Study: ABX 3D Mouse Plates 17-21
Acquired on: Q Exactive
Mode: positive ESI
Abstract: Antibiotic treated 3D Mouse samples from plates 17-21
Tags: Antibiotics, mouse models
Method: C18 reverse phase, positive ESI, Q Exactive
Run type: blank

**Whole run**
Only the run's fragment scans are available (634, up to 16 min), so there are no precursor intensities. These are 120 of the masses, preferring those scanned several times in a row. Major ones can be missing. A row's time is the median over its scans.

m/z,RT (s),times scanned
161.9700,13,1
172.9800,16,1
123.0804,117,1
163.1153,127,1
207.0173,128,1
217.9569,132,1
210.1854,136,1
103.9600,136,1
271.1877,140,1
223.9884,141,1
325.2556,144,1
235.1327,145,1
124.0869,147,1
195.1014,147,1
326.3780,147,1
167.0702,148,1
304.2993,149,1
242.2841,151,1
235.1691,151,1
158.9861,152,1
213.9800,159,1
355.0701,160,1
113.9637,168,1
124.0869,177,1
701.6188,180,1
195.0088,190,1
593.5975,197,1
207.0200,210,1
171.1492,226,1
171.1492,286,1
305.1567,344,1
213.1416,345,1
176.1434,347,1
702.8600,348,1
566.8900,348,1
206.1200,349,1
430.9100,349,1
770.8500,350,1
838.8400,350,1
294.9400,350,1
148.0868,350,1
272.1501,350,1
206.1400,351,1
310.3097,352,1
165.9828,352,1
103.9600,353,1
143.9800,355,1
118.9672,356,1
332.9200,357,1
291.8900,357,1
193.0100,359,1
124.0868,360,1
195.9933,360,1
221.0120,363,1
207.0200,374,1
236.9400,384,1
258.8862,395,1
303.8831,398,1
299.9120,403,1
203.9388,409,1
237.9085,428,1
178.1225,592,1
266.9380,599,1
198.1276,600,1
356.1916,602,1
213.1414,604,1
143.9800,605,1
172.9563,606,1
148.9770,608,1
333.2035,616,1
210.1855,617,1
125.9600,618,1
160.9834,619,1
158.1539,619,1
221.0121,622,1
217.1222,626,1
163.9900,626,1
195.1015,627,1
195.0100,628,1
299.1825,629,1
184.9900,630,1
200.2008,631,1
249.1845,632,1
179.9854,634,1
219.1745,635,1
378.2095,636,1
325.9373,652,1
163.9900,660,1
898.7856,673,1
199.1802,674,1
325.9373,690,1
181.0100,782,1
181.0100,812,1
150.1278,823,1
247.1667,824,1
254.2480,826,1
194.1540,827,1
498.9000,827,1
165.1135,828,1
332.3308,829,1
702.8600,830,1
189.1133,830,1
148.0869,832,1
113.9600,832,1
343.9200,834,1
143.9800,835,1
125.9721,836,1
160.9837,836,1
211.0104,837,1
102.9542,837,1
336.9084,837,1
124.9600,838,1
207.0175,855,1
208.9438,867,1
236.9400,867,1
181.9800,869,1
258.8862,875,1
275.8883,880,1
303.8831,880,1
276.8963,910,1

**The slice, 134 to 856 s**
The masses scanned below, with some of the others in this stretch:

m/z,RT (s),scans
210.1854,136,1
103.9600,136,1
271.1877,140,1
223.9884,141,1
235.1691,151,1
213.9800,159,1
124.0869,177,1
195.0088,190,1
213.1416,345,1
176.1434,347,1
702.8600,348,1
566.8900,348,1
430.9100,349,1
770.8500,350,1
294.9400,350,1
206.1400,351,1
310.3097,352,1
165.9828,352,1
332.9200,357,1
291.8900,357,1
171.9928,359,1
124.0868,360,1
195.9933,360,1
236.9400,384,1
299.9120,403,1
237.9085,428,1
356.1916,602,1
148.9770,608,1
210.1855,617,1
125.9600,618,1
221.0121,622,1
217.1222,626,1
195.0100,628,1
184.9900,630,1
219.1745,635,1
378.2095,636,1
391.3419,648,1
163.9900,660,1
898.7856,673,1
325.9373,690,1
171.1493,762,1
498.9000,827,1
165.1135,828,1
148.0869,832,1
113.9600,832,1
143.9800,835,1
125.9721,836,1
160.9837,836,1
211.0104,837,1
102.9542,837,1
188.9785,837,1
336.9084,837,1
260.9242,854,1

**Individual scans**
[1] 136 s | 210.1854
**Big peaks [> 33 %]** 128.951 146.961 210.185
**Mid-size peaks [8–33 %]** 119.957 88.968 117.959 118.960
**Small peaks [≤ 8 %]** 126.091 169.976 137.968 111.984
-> Likely inorganic or metal-containing ion.

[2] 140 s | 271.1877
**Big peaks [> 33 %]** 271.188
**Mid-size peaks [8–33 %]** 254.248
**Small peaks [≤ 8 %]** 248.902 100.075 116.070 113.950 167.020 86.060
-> Unassigned.

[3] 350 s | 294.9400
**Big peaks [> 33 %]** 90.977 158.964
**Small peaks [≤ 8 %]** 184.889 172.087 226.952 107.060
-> Likely salt cluster ion.

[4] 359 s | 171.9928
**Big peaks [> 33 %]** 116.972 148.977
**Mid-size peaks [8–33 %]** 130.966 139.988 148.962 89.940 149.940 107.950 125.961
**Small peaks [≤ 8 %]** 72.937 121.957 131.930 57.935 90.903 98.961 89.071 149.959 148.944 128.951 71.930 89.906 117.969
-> Likely inorganic or metal-containing ion.

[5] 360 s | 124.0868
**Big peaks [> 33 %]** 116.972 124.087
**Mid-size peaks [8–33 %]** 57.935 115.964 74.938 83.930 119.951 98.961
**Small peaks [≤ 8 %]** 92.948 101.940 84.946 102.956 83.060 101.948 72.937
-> Likely inorganic or metal-containing ion.

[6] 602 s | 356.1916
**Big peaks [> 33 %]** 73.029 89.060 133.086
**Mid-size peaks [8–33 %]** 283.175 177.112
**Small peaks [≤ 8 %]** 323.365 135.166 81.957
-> Likely formula C14H26O9 ([M+NH4]+, ion C14H30NO9+).
Peak formulas, by exact mass:
73.029: C3H5O2+
89.060: C4H9O2+
133.086: C6H13O3+
177.112: C8H17O4+
283.175: C12H27O7+
Structure candidates for C14H26O9 [M+NH4]+, most likely first:
O=C(O)CCOCCOCCOCCOCCOCCC(=O)O, p=34%
O=COCCOCCOCCOCCOCCOCCOC=O (in silico), p=6%
none of these, p=60%

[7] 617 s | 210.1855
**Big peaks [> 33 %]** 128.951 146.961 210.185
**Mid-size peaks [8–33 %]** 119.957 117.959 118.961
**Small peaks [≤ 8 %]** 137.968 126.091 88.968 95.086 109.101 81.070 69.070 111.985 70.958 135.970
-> Best ion formula, uncertain: C13H24NO+. Some main peaks are unassigned, so the spectrum may be mixed.

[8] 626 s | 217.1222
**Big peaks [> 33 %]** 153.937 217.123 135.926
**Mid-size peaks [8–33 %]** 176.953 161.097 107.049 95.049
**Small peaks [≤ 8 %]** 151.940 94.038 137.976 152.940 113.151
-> Likely inorganic or metal-containing ion.

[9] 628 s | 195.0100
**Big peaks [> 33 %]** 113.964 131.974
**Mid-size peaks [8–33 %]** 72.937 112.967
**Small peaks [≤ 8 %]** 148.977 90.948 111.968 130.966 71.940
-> Likely inorganic or metal-containing ion.

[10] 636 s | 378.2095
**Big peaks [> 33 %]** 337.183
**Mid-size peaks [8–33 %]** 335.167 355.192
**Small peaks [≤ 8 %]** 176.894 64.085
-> Ranked ion formulas (unconfirmed): C21H32NO3S+, score 0.46.

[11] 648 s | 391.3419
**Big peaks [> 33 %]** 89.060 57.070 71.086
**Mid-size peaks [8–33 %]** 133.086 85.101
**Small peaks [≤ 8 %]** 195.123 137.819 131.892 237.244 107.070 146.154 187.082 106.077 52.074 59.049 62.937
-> [M+H]+ of C22H46O5; a weak lead is 2-[2-[2-(2-tetradecoxyethoxy)ethoxy]ethoxy]ethanol, CCCCCCCCCCCCCCOCCOCCOCCOCCO or something close to it. Likely class: Organooxygen compounds.
Peak formulas, by exact mass:
57.070: C4H9+
59.049: C3H7O+
71.086: C5H11+
85.101: C6H13+
107.070: C4H11O3+
195.123: C8H19O5+
Structure candidates for C22H46O5 [M+H]+, most likely first:
2-[2-[2-(2-tetradecoxyethoxy)ethoxy]ethoxy]ethanol, CCCCCCCCCCCCCCOCCOCCOCCOCCO, p=40%
none of these, p=60%

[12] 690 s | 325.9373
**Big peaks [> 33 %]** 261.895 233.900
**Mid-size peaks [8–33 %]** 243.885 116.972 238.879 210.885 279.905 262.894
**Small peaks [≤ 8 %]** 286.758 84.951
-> Likely inorganic or metal-containing ion.

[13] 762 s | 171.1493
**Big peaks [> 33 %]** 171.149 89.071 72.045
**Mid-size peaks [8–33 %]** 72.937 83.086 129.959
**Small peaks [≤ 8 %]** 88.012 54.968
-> Likely formula C9H18N2O ([M+H]+, ion C9H19N2O+).
Peak formulas, by exact mass:
72.045: C3H6NO+
83.086: C6H11+
89.071: C3H9N2O+
171.149: C9H19N2O+ (precursor)
Structure candidates for C9H18N2O [M+H]+, most likely first:
3-Cyclohexyl-1,1-dimethylurea, CN(C)C(=O)NC1CCCCC1, p=14%
none of these, p=86%

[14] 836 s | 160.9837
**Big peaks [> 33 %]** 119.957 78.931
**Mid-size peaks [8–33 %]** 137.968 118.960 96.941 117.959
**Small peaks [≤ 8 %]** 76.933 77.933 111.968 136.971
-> Likely inorganic or metal-containing ion.

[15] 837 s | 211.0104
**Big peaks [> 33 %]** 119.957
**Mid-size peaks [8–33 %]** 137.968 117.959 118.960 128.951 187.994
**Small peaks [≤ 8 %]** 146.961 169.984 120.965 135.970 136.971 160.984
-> Likely inorganic or metal-containing ion.

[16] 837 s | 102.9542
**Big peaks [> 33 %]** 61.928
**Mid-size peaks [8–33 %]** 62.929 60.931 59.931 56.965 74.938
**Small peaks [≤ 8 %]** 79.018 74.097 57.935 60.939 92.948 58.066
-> Likely inorganic or metal-containing ion.

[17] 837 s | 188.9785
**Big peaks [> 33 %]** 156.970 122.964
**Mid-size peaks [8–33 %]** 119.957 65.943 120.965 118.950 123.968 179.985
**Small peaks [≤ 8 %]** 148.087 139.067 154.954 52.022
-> Likely inorganic or metal-containing ion.

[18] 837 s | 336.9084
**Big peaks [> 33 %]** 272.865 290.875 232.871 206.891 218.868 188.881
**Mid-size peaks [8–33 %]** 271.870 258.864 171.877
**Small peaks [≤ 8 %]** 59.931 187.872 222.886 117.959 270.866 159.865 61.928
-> Likely inorganic or metal-containing ion.

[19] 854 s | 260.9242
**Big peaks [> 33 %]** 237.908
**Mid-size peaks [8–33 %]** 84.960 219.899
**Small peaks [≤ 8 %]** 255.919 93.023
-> Likely inorganic or metal-containing ion.

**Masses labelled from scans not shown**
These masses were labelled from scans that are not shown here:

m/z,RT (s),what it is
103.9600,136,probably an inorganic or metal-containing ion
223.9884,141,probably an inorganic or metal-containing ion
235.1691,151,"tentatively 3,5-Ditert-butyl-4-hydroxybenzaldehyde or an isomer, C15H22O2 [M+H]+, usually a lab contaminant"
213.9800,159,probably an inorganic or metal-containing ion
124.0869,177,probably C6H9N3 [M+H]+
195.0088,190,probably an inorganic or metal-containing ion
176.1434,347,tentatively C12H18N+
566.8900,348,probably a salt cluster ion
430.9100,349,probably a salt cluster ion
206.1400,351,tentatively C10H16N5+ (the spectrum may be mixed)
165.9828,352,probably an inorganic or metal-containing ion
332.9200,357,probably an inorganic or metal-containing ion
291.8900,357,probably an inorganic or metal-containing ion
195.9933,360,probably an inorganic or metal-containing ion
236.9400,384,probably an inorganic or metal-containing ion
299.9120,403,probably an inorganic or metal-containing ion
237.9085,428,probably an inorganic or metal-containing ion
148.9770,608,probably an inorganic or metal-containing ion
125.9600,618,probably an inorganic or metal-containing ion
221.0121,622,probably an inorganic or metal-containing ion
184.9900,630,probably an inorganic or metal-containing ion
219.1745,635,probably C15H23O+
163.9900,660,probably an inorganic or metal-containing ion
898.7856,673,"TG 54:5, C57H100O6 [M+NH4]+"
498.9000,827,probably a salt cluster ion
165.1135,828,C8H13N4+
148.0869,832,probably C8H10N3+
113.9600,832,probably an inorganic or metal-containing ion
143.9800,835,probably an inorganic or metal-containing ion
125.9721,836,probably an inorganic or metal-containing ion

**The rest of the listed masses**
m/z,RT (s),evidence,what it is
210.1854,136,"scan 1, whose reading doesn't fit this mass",unknown
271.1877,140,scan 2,unknown
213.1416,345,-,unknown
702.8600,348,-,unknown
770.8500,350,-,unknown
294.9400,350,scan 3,probably a salt cluster ion
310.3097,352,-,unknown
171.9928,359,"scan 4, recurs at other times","probably an inorganic or metal-containing ion (perhaps background, or a peak's tail)"
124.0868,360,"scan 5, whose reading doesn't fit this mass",unknown
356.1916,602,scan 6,probably C14H26O9 [M+NH4]+
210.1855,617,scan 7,tentatively C13H24NO+ (the spectrum may be mixed)
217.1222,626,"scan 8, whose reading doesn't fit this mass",unknown
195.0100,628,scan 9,probably an inorganic or metal-containing ion
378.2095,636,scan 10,unknown
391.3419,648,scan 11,"tentatively 2-[2-[2-(2-tetradecoxyethoxy)ethoxy]ethoxy]ethanol or an isomer, C22H46O5 [M+H]+, usually a lab contaminant"
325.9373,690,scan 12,probably an inorganic or metal-containing ion
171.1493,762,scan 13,probably C9H18N2O [M+H]+
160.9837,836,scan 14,probably an inorganic or metal-containing ion
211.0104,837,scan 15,probably an inorganic or metal-containing ion
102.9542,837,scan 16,probably an inorganic or metal-containing ion
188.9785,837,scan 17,probably an inorganic or metal-containing ion
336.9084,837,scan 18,probably an inorganic or metal-containing ion
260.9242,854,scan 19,probably an inorganic or metal-containing ion